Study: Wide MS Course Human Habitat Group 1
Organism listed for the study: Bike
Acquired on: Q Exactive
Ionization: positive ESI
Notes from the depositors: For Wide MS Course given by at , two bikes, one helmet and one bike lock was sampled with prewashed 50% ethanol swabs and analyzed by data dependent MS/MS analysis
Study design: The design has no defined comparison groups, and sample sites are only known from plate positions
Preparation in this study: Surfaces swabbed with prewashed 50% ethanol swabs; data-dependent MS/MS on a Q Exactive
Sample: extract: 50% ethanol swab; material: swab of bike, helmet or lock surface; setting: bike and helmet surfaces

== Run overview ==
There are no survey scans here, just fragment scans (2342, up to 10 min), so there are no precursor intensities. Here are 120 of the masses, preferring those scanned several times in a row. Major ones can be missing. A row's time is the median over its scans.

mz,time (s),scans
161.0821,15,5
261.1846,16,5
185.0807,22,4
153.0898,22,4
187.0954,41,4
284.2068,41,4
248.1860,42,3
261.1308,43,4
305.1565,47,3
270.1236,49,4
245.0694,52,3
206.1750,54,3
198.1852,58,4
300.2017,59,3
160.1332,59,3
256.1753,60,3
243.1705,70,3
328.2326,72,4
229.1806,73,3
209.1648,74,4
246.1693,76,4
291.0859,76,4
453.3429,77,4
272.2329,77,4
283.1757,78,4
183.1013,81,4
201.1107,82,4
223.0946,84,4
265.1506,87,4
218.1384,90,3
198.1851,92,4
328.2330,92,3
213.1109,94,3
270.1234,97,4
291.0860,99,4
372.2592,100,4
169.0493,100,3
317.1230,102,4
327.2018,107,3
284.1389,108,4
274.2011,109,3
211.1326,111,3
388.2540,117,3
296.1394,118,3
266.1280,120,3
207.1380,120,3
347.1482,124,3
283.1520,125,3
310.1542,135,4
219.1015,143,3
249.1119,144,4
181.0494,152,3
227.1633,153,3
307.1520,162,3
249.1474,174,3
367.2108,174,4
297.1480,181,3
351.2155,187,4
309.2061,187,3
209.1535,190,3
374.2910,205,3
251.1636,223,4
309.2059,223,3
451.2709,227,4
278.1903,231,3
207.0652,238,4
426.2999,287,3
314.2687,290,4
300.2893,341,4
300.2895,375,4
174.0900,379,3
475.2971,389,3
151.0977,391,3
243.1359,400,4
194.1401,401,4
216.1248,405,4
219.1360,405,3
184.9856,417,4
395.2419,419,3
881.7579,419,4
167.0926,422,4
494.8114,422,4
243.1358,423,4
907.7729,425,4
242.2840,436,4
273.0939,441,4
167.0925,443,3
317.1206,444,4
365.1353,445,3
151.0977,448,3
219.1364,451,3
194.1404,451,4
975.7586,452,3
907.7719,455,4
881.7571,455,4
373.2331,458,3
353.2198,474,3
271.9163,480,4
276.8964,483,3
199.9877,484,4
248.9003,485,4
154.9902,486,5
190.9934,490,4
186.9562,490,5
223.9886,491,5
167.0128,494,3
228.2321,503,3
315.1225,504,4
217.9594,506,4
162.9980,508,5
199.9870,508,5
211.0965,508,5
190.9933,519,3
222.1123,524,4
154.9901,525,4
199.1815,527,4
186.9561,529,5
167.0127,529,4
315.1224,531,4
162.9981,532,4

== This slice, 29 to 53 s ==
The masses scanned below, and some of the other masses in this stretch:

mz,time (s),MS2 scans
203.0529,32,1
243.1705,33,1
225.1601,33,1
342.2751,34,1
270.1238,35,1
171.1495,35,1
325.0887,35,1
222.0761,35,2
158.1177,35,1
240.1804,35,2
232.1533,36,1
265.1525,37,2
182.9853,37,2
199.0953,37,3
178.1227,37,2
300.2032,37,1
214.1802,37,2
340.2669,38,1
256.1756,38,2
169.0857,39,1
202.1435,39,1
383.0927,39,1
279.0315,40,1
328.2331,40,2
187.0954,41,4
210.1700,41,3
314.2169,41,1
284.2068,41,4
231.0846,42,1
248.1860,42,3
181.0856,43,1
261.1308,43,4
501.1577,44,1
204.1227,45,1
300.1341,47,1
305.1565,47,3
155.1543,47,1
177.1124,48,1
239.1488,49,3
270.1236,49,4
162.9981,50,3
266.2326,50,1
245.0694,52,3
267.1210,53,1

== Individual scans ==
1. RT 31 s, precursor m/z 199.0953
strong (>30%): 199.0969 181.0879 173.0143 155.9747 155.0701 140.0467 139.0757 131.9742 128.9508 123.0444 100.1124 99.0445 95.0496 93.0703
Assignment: Composition C10H15O4+; not identified further.
Peak formulas, by exact mass: 93.0703: C7H9+ | 95.0496: C6H7O+ | 99.0445: C5H7O2+ | 123.0444: C7H7O2+ loss of C3H8O2 | 139.0757: C8H11O2+ loss of C2H4O2 | 140.0467: C7H8O3+• | 155.0701: C8H11O3+ loss of C2H4O | 199.0969: C10H15O4+ (precursor)

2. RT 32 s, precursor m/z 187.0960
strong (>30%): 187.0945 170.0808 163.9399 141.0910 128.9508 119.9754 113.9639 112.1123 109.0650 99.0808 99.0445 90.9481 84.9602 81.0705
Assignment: Neutral losses: CH2O2 to 141.0910. Small ions: 141.0910 C8H13O2+, 109.0650 C7H9O+, 99.0808 C6H11O+, 99.0445 C5H7O2+, 81.0705 C6H9+.

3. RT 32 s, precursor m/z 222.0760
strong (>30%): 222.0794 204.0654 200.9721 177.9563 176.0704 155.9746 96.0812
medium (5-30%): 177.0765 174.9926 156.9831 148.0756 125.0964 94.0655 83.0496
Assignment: Ion formula probably C11H12NO4+. This spectrum alone may not be enough to confirm it.

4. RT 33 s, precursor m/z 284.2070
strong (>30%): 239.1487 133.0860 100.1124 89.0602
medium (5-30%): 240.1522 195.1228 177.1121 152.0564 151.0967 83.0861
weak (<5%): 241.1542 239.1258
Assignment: Composition C12H30NO6+; not identified further. Likely class: Organooxygen compounds.
Peak formulas, by exact mass: 83.0861: C6H11+ | 89.0602: C4H9O2+ | 133.0860: C6H13O3+ | 151.0967: C6H15O4+ | 152.0564: C4H10NO5+ | 195.1228: C8H19O5+ loss of C4H11NO | 239.1487: C10H23O6+ loss of C2H7N

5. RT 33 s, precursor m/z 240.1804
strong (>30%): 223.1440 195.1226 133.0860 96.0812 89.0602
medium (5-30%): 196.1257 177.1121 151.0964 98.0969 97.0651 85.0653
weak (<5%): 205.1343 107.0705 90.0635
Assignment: Composition C10H26NO5+; not identified further. Likely class: Organooxygen compounds.
Peak formulas, by exact mass: 85.0653: C5H9O+ | 89.0602: C4H9O2+ | 97.0651: C6H9O+ | 107.0705: C4H11O3+ | 151.0964: C6H15O4+ loss of C4H11NO | 177.1121: C8H17O4+ | 195.1226: C8H19O5+ loss of C2H7N

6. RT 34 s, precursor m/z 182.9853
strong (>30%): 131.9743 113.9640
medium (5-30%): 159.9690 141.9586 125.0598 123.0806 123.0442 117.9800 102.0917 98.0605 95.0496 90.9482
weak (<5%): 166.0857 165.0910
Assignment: Probably not a sample metabolite as such: iron adduct ion, FeC5H7N2O2+.

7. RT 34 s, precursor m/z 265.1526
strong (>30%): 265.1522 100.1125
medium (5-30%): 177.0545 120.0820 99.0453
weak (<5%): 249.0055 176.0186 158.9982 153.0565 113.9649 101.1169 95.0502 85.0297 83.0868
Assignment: Composition C12H22N2NaO3+; not identified further. Another ion of the same compound would help confirm this.
Peak formulas, by exact mass: 95.0502: C6H7O+ | 100.1125: C6H14N+ | 265.1522: C12H22N2NaO3+ (precursor)

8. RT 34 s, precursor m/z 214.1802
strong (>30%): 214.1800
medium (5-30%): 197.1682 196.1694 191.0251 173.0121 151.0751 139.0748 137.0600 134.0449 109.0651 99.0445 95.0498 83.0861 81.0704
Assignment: Composition C12H24NO2+; not identified further.

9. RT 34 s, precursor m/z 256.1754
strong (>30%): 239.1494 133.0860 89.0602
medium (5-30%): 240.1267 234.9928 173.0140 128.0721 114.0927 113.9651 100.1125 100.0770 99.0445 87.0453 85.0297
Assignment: Ion formula probably C10H26NO6+.
Peak formulas, by exact mass: 89.0602: C4H9O2+ | 99.0445: C5H7O2+ | 100.1125: C6H14N+ | 133.0860: C6H13O3+ | 239.1494: C10H23O6+ loss of NH3
Structure candidates for C10H22O6 [M+NH4]+, most likely first: pentaethylene glycol, OCCOCCOCCOCCOCCO: 15% | not listed: 85%

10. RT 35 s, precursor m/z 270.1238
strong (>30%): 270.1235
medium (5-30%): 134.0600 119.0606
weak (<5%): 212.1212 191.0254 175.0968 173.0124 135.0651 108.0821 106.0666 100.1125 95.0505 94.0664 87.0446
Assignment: C15H16N3O2+; most likely C15H15N3O2 as [M+H]+. No structure assigned. Likely class: Benzene and substituted derivatives.
Peak formulas, by exact mass: 87.0446: C4H7O2+ | 119.0606: C7H7N2+ | 134.0600: C8H8NO+ | 270.1235: C15H16N3O2+ (precursor)

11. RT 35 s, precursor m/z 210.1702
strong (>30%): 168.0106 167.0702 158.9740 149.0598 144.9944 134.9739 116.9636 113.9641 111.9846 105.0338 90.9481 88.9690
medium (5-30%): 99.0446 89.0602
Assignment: Not annotated.

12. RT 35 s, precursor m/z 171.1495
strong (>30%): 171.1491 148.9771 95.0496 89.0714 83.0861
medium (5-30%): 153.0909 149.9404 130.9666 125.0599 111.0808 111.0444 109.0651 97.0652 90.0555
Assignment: Ion formula probably C9H19N2O+. A better scan would help confirm this. Some main peaks are unassigned, so the spectrum may be mixed.

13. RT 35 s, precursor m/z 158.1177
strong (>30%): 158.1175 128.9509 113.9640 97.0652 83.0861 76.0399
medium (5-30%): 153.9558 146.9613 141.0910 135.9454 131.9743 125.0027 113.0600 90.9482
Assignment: C8H16NO2+; most likely C8H15NO2 as [M+H]+. No structure assigned.
Peak formulas, by exact mass: 76.0399: C2H6NO2+ loss of C6H10 | 83.0861: C6H11+ loss of C2H5NO2 | 97.0652: C6H9O+ loss of C2H7NO | 113.0600: C6H9O2+ loss of C2H7N | 141.0910: C8H13O2+ loss of NH3 | 158.1175: C8H16NO2+ (precursor)

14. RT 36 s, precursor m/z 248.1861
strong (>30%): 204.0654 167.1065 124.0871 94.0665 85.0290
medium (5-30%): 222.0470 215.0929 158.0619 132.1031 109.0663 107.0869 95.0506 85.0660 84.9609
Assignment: Ion formula probably C12H26NO4+. A better scan would help confirm this.

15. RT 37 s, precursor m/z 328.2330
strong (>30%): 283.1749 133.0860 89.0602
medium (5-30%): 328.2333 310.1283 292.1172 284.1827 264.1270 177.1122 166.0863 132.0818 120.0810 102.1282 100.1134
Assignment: Composition C14H34NO7+; not identified further. Likely class: Organooxygen compounds.
Peak formulas, by exact mass: 89.0602: C4H9O2+ | 133.0860: C6H13O3+ | 166.0863: C9H12NO2+ | 177.1122: C8H17O4+ | 283.1749: C12H27O7+ loss of C2H7N | 328.2333: C14H34NO7+ (precursor)

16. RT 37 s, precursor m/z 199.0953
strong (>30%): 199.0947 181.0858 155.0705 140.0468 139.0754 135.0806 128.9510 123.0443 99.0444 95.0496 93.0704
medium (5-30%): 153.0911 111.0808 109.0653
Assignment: C10H15O4+; most likely C10H14O4 as [M+H]+. No structure assigned. A better scan would help confirm this.
Peak formulas, by exact mass: 93.0704: C7H9+ | 95.0496: C6H7O+ | 99.0444: C5H7O2+ | 109.0653: C7H9O+ loss of C3H6O3 | 111.0808: C7H11O+ loss of C3H4O3 | 123.0443: C7H7O2+ loss of C3H8O2 | 135.0806: C9H11O+ loss of CH2O2 + H2O | 139.0754: C8H11O2+ loss of C2H4O2 | 140.0468: C7H8O3+• | 153.0911: C9H13O2+ loss of CH2O2 | 155.0705: C8H11O3+ loss of C2H4O | 181.0858: C10H13O3+ loss of H2O | 199.0947: C10H15O4+ (precursor)

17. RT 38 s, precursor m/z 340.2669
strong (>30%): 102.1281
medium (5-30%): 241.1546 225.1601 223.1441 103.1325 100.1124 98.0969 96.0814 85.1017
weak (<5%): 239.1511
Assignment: Candidate ion formulas, none certain: C20H38NOS+ 0.20. Small ions: 102.1281 C6H16N+, 100.1124 C6H14N+, 98.0969 C6H12N+, 96.0814 C6H10N+, 85.1017 C6H13+.

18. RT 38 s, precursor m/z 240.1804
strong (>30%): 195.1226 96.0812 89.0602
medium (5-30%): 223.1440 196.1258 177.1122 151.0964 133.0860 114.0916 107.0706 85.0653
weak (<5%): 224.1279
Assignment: Composition C10H26NO5+; not identified further. Likely class: Organooxygen compounds.
Peak formulas, by exact mass: 85.0653: C5H9O+ | 89.0602: C4H9O2+ | 107.0706: C4H11O3+ | 151.0964: C6H15O4+ loss of C4H11NO | 177.1122: C8H17O4+ | 195.1226: C8H19O5+ loss of C2H7N

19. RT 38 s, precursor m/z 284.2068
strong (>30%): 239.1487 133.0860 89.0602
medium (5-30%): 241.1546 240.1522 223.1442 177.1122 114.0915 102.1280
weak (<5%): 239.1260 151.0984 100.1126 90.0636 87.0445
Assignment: [M+NH4]+ of C12H26O6; best candidate, uncertain: 3,6,9,12,15-Pentaoxaheptadecan-1-ol, CCOCCOCCOCCOCCOCCO. Likely class: Organooxygen compounds.
Peak formulas, by exact mass: 87.0445: C4H7O2+ | 89.0602: C4H9O2+ | 133.0860: C6H13O3+ | 239.1487: C10H23O6+ loss of C2H7N
Structure candidates for C12H26O6 [M+NH4]+, most likely first: 3,6,9,12,15-Pentaoxaheptadecan-1-ol, CCOCCOCCOCCOCCOCCO: 53% | not listed: 47%

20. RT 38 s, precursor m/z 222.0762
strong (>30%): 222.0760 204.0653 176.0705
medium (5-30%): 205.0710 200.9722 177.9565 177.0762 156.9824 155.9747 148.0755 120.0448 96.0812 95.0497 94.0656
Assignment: C11H12NO4+; most likely C11H11NO4 as [M+H]+. No structure assigned. Likely class: Benzene and substituted derivatives.
Peak formulas, by exact mass: 94.0656: C6H8N+ | 95.0497: C6H7O+ | 120.0448: C7H6NO+ | 148.0755: C9H10NO+ loss of C2H2O3 | 176.0705: C10H10NO2+ loss of CH2O2 | 204.0653: C11H10NO3+ loss of H2O | 222.0760: C11H12NO4+ (precursor)
Structure candidates for C11H11NO4 [M+H]+, most likely first: 5-anilino-2,5-dioxopentanoic acid, O=C(CCC(=O)C(=O)O)Nc1ccccc1: 18% | not listed: 82%

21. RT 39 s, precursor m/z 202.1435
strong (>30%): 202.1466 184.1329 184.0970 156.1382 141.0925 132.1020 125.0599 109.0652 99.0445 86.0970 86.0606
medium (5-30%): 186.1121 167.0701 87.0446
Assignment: C10H20NO3+; most likely C10H19NO3 as [M+H]+. No structure assigned. Likely class: Carboxylic acids and derivatives.
Peak formulas, by exact mass: 86.0606: C4H8NO+ | 86.0970: C5H12N+ | 87.0446: C4H7O2+ | 99.0445: C5H7O2+ | 109.0652: C7H9O+ | 125.0599: C7H9O2+ | 132.1020: C6H14NO2+ loss of C4H6O | 156.1382: C9H18NO+ loss of CH2O2 | 184.1329: C10H18NO2+ loss of H2O | 186.1121: C9H16NO3+ loss of CH4

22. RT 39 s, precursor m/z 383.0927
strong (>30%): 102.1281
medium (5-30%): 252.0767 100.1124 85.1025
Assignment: Candidate ion formulas, none certain: C12H19N2O12+ 0.23. Small ions: 102.1281 C6H16N+, 100.1124 C6H14N+.

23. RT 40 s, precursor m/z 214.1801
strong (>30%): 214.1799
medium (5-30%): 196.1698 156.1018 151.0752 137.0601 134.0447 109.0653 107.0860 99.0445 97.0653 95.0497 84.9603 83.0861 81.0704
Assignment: Composition C12H24NO2+; not identified further.

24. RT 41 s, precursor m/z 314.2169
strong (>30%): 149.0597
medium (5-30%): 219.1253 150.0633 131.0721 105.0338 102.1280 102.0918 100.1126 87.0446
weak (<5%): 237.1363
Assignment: Ion formula probably C13H32NO7+. This spectrum alone may not be enough to confirm it.
Peak formulas, by exact mass: 87.0446: C4H7O2+ | 105.0338: C7H5O+ | 149.0597: C9H9O2+

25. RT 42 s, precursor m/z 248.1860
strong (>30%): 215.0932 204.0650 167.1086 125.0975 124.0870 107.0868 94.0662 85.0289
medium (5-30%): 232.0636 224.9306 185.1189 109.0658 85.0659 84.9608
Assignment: Ion formula probably C12H26NO4+. A better scan would help confirm this.

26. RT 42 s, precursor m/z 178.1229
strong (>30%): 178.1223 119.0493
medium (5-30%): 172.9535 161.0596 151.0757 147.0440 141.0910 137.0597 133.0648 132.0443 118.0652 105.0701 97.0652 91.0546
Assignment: Ion formula probably C11H16NO+.

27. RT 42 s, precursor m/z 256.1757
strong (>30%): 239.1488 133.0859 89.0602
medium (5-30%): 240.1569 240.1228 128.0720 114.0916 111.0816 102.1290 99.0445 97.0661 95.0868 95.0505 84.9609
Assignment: Ion formula probably C10H26NO6+.
Peak formulas, by exact mass: 89.0602: C4H9O2+ | 99.0445: C5H7O2+ | 114.0916: C6H12NO+ | 133.0859: C6H13O3+ | 239.1488: C10H23O6+ loss of NH3
Structure candidates for C10H22O6 [M+NH4]+, most likely first: pentaethylene glycol, OCCOCCOCCOCCOCCO: 19% | not listed: 81%

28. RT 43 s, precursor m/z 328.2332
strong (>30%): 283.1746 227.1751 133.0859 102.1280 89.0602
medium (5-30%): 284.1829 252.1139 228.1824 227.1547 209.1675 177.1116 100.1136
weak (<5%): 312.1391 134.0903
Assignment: Ion formula probably C14H34NO7+. Likely class: Organooxygen compounds.
Peak formulas, by exact mass: 89.0602: C4H9O2+ | 133.0859: C6H13O3+ | 177.1116: C8H17O4+ | 283.1746: C12H27O7+ loss of C2H7N

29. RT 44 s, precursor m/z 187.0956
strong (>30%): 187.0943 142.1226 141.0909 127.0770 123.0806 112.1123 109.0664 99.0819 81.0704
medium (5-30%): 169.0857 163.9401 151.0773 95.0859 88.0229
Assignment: Neutral losses: H2O to 169.0857, CH2O2 to 141.0909, CH2O2 + H2O to 123.0806. Small ions: 141.0909 C8H13O2+, 123.0806 C8H11O+, 95.0859 C7H11+, 81.0704 C6H9+.

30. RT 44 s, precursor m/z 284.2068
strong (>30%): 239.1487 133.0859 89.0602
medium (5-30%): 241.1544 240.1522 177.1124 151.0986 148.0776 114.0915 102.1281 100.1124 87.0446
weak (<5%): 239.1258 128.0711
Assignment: [M+NH4]+ of C12H26O6; best candidate, uncertain: 3,6,9,12,15-Pentaoxaheptadecan-1-ol, CCOCCOCCOCCOCCOCCO.
Peak formulas, by exact mass: 87.0446: C4H7O2+ | 89.0602: C4H9O2+ | 133.0859: C6H13O3+ | 239.1487: C10H23O6+ loss of C2H7N
Structure candidates for C12H26O6 [M+NH4]+, most likely first: 3,6,9,12,15-Pentaoxaheptadecan-1-ol, CCOCCOCCOCCOCCOCCO: 52% | not listed: 48%

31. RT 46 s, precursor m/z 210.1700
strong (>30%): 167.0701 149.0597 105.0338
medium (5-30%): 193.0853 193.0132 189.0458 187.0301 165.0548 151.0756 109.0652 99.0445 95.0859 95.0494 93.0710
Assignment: No annotation.

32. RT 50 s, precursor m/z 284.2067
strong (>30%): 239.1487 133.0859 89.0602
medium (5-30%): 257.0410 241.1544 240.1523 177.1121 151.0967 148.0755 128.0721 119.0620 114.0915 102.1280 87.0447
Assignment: Composition C12H30NO6+; not identified further. Likely class: Organooxygen compounds.
Peak formulas, by exact mass: 87.0447: C4H7O2+ | 89.0602: C4H9O2+ | 133.0859: C6H13O3+ | 151.0967: C6H15O4+ | 239.1487: C10H23O6+ loss of C2H7N

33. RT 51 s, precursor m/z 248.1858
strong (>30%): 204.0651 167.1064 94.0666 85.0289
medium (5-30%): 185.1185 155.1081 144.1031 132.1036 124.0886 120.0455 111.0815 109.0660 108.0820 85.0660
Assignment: Ion formula probably C12H26NO4+. A better scan would help confirm this.

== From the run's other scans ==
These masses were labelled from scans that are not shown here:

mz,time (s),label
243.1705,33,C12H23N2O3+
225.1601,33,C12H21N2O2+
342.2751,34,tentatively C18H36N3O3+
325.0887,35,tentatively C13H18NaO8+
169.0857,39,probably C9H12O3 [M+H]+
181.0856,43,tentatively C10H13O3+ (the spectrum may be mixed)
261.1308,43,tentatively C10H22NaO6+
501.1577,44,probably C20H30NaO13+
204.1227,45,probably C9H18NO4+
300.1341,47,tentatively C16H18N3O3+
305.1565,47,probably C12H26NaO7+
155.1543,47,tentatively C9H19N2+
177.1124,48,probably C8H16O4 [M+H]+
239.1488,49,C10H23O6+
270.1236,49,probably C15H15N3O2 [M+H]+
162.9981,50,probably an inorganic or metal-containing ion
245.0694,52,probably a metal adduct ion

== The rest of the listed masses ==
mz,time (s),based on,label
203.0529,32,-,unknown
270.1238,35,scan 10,probably C15H15N3O2 [M+H]+
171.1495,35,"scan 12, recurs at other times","tentatively C9H19N2O+ (the spectrum may be mixed) (perhaps background, or a peak's tail)"
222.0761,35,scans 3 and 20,probably C11H11NO4 [M+H]+
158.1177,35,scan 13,probably C8H15NO2 [M+H]+
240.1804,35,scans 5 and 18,C10H26NO5+
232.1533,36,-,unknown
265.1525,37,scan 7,probably C12H22N2NaO3+
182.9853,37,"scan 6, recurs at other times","probably an iron adduct ion (perhaps background, or a peak's tail)"
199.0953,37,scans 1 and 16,probably C10H14O4 [M+H]+
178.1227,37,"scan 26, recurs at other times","tentatively C11H16NO+ (perhaps background, or a peak's tail)"
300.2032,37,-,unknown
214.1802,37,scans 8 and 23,probably C12H24NO2+
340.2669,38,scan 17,unknown
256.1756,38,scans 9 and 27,tentatively C10H26NO6+
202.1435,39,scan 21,probably C10H19NO3 [M+H]+
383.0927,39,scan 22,unknown
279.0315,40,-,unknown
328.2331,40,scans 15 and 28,C14H34NO7+
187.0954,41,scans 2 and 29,unknown
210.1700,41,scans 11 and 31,unknown
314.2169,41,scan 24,tentatively C13H32NO7+
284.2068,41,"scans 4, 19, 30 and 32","tentatively 3,6,9,12,15-Pentaoxaheptadecan-1-ol, C12H26O6 [M+NH4]+, usually a lab contaminant"
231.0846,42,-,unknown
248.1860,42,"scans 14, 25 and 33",tentatively C12H26NO4+
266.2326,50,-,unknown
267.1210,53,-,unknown